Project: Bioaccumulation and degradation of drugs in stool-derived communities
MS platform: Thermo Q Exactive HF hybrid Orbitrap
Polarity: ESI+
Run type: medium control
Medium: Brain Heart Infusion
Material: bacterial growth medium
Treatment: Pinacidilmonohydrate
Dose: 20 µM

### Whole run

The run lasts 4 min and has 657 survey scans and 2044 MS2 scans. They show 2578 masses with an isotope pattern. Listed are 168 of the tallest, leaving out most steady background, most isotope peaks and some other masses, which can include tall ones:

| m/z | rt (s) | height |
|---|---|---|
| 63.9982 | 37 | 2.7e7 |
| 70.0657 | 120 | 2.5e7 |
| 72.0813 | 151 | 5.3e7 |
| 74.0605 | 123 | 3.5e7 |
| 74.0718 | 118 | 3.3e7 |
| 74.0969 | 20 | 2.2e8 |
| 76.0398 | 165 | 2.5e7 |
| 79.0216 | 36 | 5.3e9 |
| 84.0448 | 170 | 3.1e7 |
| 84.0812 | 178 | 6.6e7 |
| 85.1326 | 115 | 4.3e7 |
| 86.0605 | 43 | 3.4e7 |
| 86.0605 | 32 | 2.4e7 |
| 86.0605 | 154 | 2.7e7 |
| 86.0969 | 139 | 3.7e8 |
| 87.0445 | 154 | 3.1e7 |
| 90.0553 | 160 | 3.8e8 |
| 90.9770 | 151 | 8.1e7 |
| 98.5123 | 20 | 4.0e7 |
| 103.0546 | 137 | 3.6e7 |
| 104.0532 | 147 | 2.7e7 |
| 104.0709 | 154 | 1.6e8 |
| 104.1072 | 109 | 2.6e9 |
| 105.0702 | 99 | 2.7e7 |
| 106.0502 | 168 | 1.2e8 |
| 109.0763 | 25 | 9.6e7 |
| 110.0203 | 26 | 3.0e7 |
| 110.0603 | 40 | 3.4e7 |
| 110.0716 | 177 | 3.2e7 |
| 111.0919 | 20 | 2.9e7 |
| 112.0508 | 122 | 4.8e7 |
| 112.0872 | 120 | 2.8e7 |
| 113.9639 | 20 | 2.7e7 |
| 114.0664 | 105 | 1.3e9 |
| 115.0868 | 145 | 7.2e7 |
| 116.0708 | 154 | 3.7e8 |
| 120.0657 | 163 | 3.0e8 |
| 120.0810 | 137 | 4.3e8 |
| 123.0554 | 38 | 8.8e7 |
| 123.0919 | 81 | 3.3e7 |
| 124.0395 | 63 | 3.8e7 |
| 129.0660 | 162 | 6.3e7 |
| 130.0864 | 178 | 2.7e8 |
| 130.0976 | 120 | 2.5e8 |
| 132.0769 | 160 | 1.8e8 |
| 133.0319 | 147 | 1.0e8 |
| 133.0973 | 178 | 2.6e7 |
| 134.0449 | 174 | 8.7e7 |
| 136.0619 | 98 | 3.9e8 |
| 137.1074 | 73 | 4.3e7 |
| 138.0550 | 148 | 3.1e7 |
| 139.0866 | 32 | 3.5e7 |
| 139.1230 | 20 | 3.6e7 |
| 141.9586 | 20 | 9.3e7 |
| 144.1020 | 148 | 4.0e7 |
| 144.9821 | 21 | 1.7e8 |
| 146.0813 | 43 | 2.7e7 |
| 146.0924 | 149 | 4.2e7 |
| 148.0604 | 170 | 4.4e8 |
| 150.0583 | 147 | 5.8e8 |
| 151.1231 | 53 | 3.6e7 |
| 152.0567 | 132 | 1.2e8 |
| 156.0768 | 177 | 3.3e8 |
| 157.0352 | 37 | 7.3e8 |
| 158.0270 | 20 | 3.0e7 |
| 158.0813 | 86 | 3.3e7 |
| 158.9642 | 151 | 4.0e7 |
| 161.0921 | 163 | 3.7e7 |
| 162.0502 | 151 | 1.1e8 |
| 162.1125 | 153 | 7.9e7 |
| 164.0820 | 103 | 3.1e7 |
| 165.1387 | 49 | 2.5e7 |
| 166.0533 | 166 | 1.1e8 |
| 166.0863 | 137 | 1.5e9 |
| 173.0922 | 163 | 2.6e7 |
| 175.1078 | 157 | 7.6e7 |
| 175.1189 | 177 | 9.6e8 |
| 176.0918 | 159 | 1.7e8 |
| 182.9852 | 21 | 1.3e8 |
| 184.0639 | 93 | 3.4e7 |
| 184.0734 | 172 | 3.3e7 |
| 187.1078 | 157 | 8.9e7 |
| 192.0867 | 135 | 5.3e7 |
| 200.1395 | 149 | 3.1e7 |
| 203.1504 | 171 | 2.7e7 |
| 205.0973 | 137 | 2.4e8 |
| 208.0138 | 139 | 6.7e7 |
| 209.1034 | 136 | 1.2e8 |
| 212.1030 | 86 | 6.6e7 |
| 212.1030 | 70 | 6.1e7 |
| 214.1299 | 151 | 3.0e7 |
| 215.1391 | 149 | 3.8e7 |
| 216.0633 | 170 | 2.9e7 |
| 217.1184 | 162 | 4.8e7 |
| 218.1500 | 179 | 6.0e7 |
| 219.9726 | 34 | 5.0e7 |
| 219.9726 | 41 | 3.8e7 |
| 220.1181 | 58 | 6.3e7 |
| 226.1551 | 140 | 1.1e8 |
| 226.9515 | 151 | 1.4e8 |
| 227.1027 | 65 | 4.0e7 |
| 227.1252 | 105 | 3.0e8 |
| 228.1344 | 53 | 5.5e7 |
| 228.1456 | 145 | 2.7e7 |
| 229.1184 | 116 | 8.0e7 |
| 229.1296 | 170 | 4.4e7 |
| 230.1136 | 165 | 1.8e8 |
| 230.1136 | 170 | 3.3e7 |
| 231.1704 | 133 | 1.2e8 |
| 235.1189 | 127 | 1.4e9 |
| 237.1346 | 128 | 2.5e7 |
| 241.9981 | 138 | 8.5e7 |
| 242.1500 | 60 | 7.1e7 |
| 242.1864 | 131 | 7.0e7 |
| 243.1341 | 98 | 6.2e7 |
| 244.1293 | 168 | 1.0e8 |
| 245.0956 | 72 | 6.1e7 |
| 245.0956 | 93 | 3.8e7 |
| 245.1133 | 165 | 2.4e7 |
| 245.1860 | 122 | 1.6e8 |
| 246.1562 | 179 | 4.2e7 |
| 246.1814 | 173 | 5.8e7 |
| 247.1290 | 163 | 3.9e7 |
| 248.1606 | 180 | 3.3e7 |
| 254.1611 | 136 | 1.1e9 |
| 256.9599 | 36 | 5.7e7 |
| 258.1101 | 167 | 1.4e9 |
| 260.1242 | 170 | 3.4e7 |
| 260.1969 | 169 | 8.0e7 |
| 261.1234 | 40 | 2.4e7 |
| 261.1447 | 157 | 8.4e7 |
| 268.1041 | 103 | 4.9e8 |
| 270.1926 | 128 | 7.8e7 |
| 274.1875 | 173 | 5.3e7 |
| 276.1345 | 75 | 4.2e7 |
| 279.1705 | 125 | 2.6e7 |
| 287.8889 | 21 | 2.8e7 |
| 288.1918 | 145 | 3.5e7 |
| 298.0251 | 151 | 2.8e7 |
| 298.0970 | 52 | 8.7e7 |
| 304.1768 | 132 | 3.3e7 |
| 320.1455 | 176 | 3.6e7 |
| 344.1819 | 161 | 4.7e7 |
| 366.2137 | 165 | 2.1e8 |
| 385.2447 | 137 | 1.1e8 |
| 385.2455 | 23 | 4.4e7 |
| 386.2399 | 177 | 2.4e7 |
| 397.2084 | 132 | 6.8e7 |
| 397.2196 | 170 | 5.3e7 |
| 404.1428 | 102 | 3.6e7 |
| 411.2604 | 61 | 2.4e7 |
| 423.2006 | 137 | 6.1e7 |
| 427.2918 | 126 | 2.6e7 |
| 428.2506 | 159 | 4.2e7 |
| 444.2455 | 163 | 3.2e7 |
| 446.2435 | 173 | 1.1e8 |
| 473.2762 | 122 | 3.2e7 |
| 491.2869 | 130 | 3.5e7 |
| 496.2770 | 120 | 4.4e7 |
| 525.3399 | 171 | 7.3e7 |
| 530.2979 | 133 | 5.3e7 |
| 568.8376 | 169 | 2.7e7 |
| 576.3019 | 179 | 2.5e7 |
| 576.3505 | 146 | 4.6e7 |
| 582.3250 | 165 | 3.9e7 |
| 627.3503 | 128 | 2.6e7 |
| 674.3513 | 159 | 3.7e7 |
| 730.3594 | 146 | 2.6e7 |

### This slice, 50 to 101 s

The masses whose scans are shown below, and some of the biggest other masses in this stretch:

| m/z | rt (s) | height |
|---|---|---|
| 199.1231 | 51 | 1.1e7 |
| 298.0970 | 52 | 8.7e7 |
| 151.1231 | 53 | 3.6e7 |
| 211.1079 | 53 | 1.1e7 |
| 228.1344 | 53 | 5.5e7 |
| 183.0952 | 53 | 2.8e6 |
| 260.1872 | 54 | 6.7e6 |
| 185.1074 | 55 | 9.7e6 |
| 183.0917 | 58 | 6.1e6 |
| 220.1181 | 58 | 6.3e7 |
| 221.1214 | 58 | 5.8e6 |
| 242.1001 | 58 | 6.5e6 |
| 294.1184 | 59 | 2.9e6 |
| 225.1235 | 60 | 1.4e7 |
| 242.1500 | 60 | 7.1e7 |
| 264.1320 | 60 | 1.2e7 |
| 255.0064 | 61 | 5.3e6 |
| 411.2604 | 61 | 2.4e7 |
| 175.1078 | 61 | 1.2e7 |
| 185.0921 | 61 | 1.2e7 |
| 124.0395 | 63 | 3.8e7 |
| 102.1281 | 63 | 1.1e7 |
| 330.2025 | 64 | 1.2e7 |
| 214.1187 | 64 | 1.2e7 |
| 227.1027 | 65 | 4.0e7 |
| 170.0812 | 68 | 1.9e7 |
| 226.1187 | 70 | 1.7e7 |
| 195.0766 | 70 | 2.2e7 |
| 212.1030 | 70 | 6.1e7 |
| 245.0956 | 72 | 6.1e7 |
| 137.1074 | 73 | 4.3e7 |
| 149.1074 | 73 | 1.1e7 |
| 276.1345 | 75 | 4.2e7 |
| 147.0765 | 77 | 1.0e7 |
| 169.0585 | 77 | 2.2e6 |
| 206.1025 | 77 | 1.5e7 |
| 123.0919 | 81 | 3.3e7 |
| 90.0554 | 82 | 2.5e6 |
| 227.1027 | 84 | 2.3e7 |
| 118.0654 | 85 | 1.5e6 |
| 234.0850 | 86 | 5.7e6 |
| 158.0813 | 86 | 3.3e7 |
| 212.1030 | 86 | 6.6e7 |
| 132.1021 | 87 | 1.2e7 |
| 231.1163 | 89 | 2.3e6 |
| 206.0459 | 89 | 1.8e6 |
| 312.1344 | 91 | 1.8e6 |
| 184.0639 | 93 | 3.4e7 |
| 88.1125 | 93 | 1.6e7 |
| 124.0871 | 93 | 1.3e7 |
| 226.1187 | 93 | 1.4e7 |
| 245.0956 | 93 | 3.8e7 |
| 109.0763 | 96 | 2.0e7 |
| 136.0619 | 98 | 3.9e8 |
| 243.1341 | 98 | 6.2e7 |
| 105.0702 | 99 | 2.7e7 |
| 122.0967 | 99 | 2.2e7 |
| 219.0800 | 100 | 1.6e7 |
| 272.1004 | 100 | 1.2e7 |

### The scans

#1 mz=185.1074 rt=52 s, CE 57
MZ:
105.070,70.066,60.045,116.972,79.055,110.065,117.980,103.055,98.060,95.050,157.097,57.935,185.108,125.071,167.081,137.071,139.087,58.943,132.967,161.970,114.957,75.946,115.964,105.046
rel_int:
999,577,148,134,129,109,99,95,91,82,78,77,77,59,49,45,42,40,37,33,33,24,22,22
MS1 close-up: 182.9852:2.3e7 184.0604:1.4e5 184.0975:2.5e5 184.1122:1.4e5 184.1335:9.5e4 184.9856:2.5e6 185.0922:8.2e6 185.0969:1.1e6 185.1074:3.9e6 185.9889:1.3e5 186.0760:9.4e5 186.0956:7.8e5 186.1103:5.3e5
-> [M]+ of C12H13N2; a weak lead is 1-[(3-methylphenyl)methyl]pyrazin-1-ium, Cc1cccc(C[n+]2ccncc2)c1 or something close to it. The spectrum may be mixed.
Peaks:
  m/z 70.066 C4H8N+
  m/z 79.055 C6H7+
  m/z 103.055 C8H7+ (C4H6N2 lost)
  m/z 105.070 C8H9+ (C4H4N2 lost)
  m/z 185.108 precursor
Structure candidates for C12H13N2 [M]+, most likely first:
  1-[(3-methylphenyl)methyl]pyrazin-1-ium, Cc1cccc(C[n+]2ccncc2)c1 (0.43)
  1-[(4-methylphenyl)methyl]pyrazin-1-ium, Cc1ccc(C[n+]2ccncc2)cc1 (0.14)
  1-[(2-methylphenyl)methyl]pyrazin-1-ium, Cc1ccccc1C[n+]1ccncc1 (0.07)
  1-(2-phenylethyl)pyrazin-1-ium, c1ccc(CC[n+]2ccncc2)cc1 (0.04)
  not listed (0.32)

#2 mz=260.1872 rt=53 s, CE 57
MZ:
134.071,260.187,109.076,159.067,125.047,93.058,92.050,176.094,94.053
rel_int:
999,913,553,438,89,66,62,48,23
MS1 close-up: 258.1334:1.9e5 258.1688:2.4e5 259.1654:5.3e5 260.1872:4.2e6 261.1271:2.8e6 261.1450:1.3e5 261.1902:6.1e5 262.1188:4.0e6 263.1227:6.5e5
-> C14H22N5+; most likely C14H21N5 as [M+H]+. No structure assigned. Likely class: Pyridines and derivatives.
Peaks:
  m/z 92.050 C6H6N+
  m/z 109.076 C6H9N2+
  m/z 134.071 C7H8N3+
  m/z 159.067 C8H7N4+
  m/z 176.094 C8H10N5+ (C6H12 lost)
  m/z 260.187 precursor

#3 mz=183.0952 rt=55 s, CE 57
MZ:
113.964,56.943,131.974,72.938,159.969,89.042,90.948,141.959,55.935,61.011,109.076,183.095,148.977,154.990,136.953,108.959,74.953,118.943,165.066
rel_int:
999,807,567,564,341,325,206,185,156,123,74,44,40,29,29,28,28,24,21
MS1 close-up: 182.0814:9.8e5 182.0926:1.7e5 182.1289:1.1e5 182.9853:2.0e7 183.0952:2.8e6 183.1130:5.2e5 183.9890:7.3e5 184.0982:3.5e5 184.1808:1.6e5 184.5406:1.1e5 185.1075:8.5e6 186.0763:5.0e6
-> Reads as inorganic or metal-containing ion. The spectrum may be mixed.

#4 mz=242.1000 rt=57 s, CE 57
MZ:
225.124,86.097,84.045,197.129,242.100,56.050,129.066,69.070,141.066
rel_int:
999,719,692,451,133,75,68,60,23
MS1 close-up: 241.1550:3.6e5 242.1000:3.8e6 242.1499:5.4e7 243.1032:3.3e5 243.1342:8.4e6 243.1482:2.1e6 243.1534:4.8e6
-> Composition C9H17NNaO5+; not identified further. This ion alone may not settle the call. The spectrum may be mixed.

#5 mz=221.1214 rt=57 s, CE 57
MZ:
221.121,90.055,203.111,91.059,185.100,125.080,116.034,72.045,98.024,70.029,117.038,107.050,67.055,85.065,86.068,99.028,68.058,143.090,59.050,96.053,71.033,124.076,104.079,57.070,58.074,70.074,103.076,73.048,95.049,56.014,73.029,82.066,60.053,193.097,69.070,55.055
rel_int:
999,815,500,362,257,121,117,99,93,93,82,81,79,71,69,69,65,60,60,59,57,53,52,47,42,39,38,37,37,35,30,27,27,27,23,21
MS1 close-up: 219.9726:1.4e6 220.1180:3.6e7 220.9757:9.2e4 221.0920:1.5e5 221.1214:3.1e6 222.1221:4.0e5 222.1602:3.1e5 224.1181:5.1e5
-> Composition C9H18NO5+; not identified further. The selected precursor is its M+1 isotope peak.

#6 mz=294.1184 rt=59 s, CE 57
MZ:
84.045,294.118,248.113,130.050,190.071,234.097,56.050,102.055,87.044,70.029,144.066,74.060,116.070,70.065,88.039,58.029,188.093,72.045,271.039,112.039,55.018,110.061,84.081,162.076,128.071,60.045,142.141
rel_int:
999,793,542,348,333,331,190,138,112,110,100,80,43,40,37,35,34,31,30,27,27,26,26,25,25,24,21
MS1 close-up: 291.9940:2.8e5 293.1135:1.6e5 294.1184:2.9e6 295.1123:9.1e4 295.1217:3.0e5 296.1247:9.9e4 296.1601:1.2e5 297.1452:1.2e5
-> C11H20NO8+; most likely C11H19NO8 as [M+H]+. No structure assigned. Likely class: Carboxylic acids and derivatives.
Peaks:
  m/z 56.050 C3H6N+
  m/z 70.029 C3H4NO+
  m/z 70.065 C4H8N+
  m/z 74.060 C3H8NO+
  m/z 84.045 C4H6NO+
  m/z 87.044 C4H7O2+
  m/z 102.055 C4H8NO2+
  m/z 116.070 C5H10NO2+
  m/z 130.050 C5H8NO3+
  m/z 144.066 C6H10NO3+
  m/z 190.071 C7H12NO5+
  m/z 234.097 C9H16NO6+ (C2H4O2 lost)
  m/z 248.113 C10H18NO6+ (CH2O2 lost)
  m/z 294.118 precursor

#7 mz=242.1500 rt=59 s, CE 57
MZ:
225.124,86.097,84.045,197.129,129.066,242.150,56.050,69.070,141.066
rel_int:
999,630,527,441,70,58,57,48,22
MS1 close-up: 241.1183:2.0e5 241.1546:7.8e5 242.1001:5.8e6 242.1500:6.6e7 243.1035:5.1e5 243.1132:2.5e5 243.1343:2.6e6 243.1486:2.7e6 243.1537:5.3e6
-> [M+H]+ of C11H19N3O3; a weak lead is CC(C)CC1NC(=O)C(CCC(N)=O)NC1=O or something close to it. Likely class: Carboxylic acids and derivatives.
Peaks:
  m/z 56.050 C3H6N+
  m/z 69.070 C5H9+
  m/z 84.045 C4H6NO+
  m/z 86.097 C5H12N+
  m/z 129.066 C5H9N2O2+
  m/z 197.129 C10H17N2O2+ (CH3NO lost)
  m/z 225.124 C11H17N2O3+ (NH3 lost)
  m/z 242.150 precursor

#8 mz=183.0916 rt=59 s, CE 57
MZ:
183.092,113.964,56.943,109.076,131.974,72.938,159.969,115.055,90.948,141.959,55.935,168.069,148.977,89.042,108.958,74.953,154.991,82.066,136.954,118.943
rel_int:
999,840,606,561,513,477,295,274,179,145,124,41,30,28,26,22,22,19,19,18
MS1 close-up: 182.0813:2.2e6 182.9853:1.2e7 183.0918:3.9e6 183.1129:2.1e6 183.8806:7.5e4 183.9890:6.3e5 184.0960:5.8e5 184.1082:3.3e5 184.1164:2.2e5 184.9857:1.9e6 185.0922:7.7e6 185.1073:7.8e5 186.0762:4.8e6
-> Best ion formula, uncertain: C12H11N2+. Some main peaks are unassigned, so the spectrum may be mixed. The spectrum may be mixed.

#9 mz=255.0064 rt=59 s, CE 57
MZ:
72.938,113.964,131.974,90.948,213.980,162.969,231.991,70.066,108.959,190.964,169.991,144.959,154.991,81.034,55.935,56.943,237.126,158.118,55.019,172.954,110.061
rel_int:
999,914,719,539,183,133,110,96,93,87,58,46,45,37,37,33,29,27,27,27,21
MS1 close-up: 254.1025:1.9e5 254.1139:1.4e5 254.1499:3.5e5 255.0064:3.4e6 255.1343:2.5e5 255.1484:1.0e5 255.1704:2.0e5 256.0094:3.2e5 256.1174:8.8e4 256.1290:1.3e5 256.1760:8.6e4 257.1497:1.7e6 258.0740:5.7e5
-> Reads as inorganic or metal-containing ion.

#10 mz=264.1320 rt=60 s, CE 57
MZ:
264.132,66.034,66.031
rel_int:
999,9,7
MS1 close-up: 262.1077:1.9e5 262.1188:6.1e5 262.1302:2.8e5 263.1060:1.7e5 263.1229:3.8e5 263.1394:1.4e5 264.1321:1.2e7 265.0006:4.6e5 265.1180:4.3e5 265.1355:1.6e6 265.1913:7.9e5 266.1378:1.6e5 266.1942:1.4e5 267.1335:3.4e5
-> Appears at about the same time as scan 7, and together they fit one molecule, C11H19N3O3, as [M+H]+ there and [M+Na]+ here. [M+Na]+ of C11H19N3O3; a weak lead is CC(C)CC1NC(=O)C(CCC(N)=O)NC1=O or something close to it. This ion alone may not settle the call.
Peaks:
  m/z 66.031 C2H5NNa+
  m/z 66.034 C4H4N+
  m/z 264.132 precursor

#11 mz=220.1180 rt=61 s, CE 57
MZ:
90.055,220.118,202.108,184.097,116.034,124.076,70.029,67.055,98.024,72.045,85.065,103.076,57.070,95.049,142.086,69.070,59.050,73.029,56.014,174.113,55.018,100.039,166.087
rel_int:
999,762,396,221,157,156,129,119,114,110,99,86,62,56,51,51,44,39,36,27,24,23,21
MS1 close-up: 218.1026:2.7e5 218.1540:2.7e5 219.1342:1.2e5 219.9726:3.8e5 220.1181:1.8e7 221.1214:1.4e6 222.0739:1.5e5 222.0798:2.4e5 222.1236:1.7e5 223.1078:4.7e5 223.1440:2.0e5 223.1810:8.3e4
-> Putatively pantothenic acid (C9H17NO5, [M+H]+): CC(C)(CO)C(O)C(=O)NCCC(=O)O.
Peaks:
  m/z 57.070 C4H9+
  m/z 59.050 C3H7O+
  m/z 67.055 C5H7+
  m/z 69.070 C5H9+
  m/z 70.029 C3H4NO+
  m/z 72.045 C3H6NO+
  m/z 73.029 C3H5O2+
  m/z 85.065 C5H9O+
  m/z 90.055 C3H8NO2+
  m/z 95.049 C6H7O+
  m/z 98.024 C4H4NO2+
  m/z 100.039 C4H6NO2+
  m/z 103.076 C5H11O2+
  m/z 116.034 C4H6NO3+
  m/z 124.076 C7H10NO+
  m/z 142.086 C7H12NO2+ (C2H6O3 lost)
  m/z 166.087 C9H12NO2+ (3 H2O lost)
  m/z 174.113 C8H16NO3+ (CH2O2 lost)
  m/z 184.097 C9H14NO3+ (2 H2O lost)
  m/z 202.108 C9H16NO4+ (H2O lost)
  m/z 220.118 precursor

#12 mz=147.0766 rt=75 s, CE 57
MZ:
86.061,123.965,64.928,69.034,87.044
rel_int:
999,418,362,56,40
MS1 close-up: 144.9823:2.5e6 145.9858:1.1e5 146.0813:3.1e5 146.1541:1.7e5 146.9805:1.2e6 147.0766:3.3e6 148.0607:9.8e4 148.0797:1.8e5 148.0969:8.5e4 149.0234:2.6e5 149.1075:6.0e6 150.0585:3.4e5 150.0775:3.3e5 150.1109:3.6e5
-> Tentatively 4-Ureido-butyric acid, NC(=O)NCCCC(=O)O (C5H10N2O3, [M+H]+).
Peaks:
  m/z 69.034 C4H5O+ (CH6N2O2 lost)
  m/z 86.061 C4H8NO+ (CH3NO2 lost)
Structure candidates for C5H10N2O3 [M+H]+, most likely first:
  4-Ureido-butyric acid, NC(=O)NCCCC(=O)O (0.50)
  not listed (0.50)

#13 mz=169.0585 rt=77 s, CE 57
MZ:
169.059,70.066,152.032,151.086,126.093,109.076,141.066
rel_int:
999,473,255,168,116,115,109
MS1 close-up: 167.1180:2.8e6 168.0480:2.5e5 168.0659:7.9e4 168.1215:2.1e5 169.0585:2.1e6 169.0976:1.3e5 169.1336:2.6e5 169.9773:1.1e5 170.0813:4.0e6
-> Elutes with scan 12, and the two masses fit one molecule, C5H10N2O3, as [M+H]+ there and [M+Na]+ here. That would make the ion C5H10N2NaO3+.
Peaks:
  m/z 70.066 C4H8N+ (CH2NNaO3 lost)
  m/z 152.032 C5H7NNaO3+ (NH3 lost)
  m/z 169.059 precursor
Structure candidates for C5H10N2O3 [M+Na]+, most likely first:
  Glutamine, NC(=O)CCC(N)C(=O)O (0.38)
  4-Ureido-butyric acid, NC(=O)NCCCC(=O)O (0.06)
  not listed (0.56)

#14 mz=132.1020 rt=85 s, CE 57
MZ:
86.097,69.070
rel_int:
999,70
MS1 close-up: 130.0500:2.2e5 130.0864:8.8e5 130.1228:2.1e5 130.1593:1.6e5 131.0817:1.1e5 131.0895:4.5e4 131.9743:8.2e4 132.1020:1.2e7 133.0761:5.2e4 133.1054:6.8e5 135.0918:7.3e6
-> Composition C6H14NO2+; not identified further. Likely class: Carboxylic acids and derivatives. May be an in-source fragment.
Peaks:
  m/z 69.070 C5H9+ (CH5NO2 lost)
  m/z 86.097 C5H12N+ (CH2O2 lost)

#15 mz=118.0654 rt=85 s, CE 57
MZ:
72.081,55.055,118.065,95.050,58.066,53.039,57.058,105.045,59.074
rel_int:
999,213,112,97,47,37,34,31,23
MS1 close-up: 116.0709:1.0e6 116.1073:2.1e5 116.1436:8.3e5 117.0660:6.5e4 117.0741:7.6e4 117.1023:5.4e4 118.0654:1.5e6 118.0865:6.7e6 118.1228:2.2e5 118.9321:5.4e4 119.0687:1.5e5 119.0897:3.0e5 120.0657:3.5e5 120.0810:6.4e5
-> Composition C8H8N+; not identified further. This scan alone may not settle the call. Some main peaks are unassigned, so the spectrum may be mixed. The spectrum may be mixed.

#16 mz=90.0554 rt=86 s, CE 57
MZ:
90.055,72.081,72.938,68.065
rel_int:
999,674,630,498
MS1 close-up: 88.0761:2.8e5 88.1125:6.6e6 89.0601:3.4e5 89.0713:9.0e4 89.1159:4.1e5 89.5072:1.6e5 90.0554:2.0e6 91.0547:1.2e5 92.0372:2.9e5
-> Best ion formula, uncertain: C3H8NO2+. This scan alone may not settle the call. Some main peaks are unassigned, so the spectrum may be mixed.

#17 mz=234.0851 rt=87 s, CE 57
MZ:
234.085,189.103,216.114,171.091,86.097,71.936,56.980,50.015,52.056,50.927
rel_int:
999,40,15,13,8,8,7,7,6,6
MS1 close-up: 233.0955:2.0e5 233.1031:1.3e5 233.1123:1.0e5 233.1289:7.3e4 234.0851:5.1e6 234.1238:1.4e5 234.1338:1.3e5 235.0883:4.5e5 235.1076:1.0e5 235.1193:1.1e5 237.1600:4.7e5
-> Composition C9H13N3NaO3+; not identified further. This ion alone may not settle the call.

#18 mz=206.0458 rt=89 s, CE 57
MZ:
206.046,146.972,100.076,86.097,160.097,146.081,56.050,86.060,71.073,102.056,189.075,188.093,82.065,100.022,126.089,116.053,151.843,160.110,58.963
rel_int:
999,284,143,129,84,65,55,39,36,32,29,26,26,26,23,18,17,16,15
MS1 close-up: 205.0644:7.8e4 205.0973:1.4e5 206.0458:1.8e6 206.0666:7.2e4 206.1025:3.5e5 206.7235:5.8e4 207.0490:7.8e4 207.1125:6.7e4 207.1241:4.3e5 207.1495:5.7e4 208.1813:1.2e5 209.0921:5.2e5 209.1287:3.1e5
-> Likely choline sulfate, C[N+](C)(C)CCOS(=O)(=O)[O-] (C5H13NO4S, [M+Na]+). Likely class: Organic sulfuric acids and derivatives.
Peaks:
  m/z 56.050 C3H6N+
  m/z 82.065 C5H8N+
  m/z 86.060 C4H8NO+
  m/z 86.097 C5H12N+
  m/z 100.022 C4H6NS+
  m/z 100.076 C5H10NO+
  m/z 102.056 C4H8NO2+
  m/z 126.089 C5H13NNaO+ (SO3 lost)
  m/z 146.972 C2H4NaO4S+ (C3H9N lost)
  m/z 206.046 precursor
Structure candidates for C5H13NO4S [M+Na]+, most likely first:
  choline sulfate, C[N+](C)(C)CCOS(=O)(=O)[O-] (0.72)
  not listed (0.28)

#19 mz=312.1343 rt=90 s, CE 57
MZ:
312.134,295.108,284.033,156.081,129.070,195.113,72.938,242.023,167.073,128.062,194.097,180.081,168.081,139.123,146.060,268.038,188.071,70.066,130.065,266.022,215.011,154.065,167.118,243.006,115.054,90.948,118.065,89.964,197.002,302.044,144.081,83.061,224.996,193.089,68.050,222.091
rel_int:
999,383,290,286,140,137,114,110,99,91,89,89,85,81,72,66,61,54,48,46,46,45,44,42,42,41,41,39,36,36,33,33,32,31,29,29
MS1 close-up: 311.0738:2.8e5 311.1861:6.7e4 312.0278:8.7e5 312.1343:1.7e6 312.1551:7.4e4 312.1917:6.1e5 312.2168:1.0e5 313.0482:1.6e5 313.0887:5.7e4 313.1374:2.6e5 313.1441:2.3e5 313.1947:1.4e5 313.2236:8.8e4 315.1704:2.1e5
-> Best ion formula, uncertain: C17H18N3O3+. The call may need more than this one scan.
Peaks:
  m/z 68.050 C4H6N+
  m/z 70.066 C4H8N+
  m/z 83.061 C4H7N2+
  m/z 115.054 C9H7+
  m/z 118.065 C8H8N+
  m/z 128.062 C10H8+•
  m/z 129.070 C10H9+
  m/z 130.065 C9H8N+
  m/z 144.081 C10H10N+
  m/z 146.060 C9H8NO+
  m/z 154.065 C11H8N+
  m/z 156.081 C11H10N+
  m/z 167.073 C12H9N+•
  m/z 168.081 C12H10N+
  m/z 180.081 C13H10N+
  m/z 188.071 C11H10NO2+
  m/z 194.097 C14H12N+
  m/z 222.091 C15H12NO+ (C2H6N2O2 lost)
  m/z 295.108 C17H15N2O3+ (NH3 lost)
  m/z 312.134 precursor

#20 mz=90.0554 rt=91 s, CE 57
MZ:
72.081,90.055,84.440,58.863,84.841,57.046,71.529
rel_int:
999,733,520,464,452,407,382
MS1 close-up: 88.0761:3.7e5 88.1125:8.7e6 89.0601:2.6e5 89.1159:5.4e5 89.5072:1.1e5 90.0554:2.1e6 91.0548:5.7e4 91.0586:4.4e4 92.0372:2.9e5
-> Best ion formula, uncertain: C3H8NO2+. This scan alone may not settle the call. Some main peaks are unassigned, so the spectrum may be mixed.

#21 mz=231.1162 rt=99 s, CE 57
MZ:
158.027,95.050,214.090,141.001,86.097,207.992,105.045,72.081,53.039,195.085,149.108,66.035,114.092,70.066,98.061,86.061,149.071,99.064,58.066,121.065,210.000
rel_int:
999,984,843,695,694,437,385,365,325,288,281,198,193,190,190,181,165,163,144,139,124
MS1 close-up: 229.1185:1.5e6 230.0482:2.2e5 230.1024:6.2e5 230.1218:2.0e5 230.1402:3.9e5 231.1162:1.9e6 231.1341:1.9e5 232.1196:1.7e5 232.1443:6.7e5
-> Best ion formula, uncertain: C10H19N2O2S+.
Peaks:
  m/z 53.039 C4H5+
  m/z 58.066 C3H8N+
  m/z 66.035 C4H4N+
  m/z 70.066 C4H8N+
  m/z 72.081 C4H10N+
  m/z 86.061 C4H8NO+
  m/z 86.097 C5H12N+
  m/z 95.050 C6H7O+
  m/z 98.061 C5H8NO+
  m/z 105.045 C6H5N2+
  m/z 114.092 C6H12NO+
  m/z 121.065 C8H9O+
  m/z 149.071 C8H9N2O+
  m/z 149.108 C9H13N2+
  m/z 158.027 C6H8NO2S+ (C4H11N lost)
  m/z 214.090 C10H16NO2S+ (NH3 lost)

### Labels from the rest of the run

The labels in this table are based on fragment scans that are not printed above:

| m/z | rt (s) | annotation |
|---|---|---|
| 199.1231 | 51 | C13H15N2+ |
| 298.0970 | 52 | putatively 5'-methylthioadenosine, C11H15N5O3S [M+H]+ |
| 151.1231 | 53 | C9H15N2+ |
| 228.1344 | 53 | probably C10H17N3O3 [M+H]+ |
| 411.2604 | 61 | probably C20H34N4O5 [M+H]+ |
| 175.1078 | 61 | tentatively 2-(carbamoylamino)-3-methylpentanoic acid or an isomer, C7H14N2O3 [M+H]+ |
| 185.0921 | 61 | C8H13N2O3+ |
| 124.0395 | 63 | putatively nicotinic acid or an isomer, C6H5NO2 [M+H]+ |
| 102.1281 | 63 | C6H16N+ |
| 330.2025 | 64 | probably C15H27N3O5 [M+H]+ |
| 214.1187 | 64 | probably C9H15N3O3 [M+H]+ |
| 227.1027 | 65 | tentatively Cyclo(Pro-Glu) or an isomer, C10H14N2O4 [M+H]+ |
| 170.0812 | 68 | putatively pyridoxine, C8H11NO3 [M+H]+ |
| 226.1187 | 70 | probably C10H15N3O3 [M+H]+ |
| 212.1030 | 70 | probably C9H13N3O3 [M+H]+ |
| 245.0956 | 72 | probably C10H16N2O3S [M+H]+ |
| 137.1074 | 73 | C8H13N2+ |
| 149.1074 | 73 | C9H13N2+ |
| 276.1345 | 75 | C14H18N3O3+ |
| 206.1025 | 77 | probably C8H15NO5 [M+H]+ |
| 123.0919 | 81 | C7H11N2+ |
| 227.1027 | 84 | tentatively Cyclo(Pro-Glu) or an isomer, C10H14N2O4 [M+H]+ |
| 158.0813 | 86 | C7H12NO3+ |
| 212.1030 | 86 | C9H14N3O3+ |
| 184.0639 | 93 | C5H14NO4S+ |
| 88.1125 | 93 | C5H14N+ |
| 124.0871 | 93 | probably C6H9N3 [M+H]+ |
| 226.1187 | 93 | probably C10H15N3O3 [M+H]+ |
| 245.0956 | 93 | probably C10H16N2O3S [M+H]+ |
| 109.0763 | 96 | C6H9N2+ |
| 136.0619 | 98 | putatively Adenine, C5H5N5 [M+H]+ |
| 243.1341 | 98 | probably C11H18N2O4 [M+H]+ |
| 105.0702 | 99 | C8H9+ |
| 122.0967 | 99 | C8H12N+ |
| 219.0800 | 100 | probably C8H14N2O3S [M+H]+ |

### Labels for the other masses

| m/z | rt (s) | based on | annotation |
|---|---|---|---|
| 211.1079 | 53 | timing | probably [M+H-NH3]+ of the molecule that gives 228.1344 (C10H17N3O3) |
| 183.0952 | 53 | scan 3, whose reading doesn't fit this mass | unlabelled |
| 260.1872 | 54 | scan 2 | probably C14H21N5 [M+H]+ |
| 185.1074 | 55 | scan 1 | tentatively 1-[(3-methylphenyl)methyl]pyrazin-1-ium or an isomer, C12H13N2 [M]+ (the spectrum may be mixed) |
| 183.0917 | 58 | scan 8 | tentatively C12H11N2+ (the spectrum may be mixed) |
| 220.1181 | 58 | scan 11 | putatively pantothenic acid, C9H17NO5 [M+H]+ |
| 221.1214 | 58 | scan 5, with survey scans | probably an isotope peak of 220.1181 |
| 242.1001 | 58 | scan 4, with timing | probably [M+Na]+ of the molecule that gives 220.1181 (putatively pantothenic acid) |
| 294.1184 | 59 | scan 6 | probably C11H19NO8 [M+H]+ |
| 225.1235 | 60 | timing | probably [M+H-NH3]+ of the molecule that gives 242.1500 (tentatively CC(C)CC1NC(=O)C(CCC(N)=O)NC1=O or an isomer) |
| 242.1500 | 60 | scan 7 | tentatively CC(C)CC1NC(=O)C(CCC(N)=O)NC1=O or an isomer, C11H19N3O3 [M+H]+ |
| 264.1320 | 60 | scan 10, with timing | probably [M+Na]+ of the molecule that gives 242.1500 (tentatively CC(C)CC1NC(=O)C(CCC(N)=O)NC1=O or an isomer) |
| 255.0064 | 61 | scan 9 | probably an inorganic or metal-containing ion |
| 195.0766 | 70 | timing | probably [M+H-NH3]+ of the molecule that gives 212.1030 (C9H13N3O3) |
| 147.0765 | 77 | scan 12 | tentatively 4-Ureido-butyric acid, C5H10N2O3 [M+H]+ |
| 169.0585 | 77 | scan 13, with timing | probably [M+Na]+ of the molecule that gives 147.0765 (tentatively 4-Ureido-butyric acid) |
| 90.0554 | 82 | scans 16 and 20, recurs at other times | tentatively C3H8NO2+ (the spectrum may be mixed) (perhaps background, or a peak's tail) |
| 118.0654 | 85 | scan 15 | probably C8H8N+ (the spectrum may be mixed) |
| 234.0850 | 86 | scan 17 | probably C9H13N3NaO3+ |
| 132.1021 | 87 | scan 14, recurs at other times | C6H14NO2+ (perhaps background, or a peak's tail) |
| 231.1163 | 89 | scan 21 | tentatively C10H19N2O2S+ |
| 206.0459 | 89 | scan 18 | likely choline sulfate, C5H13NO4S [M+Na]+ |
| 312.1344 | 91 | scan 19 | tentatively C17H18N3O3+ |
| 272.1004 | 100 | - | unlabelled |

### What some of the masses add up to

- At 53 s, 2 masses probably come from one molecule, C10H17N3O3: 228.1344 [M+H]+ and 211.1079 [M+H-NH3]+.
- At 58 s, 2 masses probably come from one molecule, putatively pantothenic acid (C9H17NO5): 220.1181 [M+H]+ and 242.1001 [M+Na]+.
- At 60 s, 3 masses probably come from one molecule, tentatively CC(C)CC1NC(=O)C(CCC(N)=O)NC1=O or an isomer (C11H19N3O3): 242.1500 [M+H]+, 264.1320 [M+Na]+ and 225.1235 [M+H-NH3]+.
- At 70 s, 2 masses probably come from one molecule, C9H13N3O3: 212.1030 [M+H]+ and 195.0766 [M+H-NH3]+.
- At 77 s, 2 masses probably come from one molecule, tentatively 4-Ureido-butyric acid (C5H10N2O3): 147.0765 [M+H]+ and 169.0585 [M+Na]+.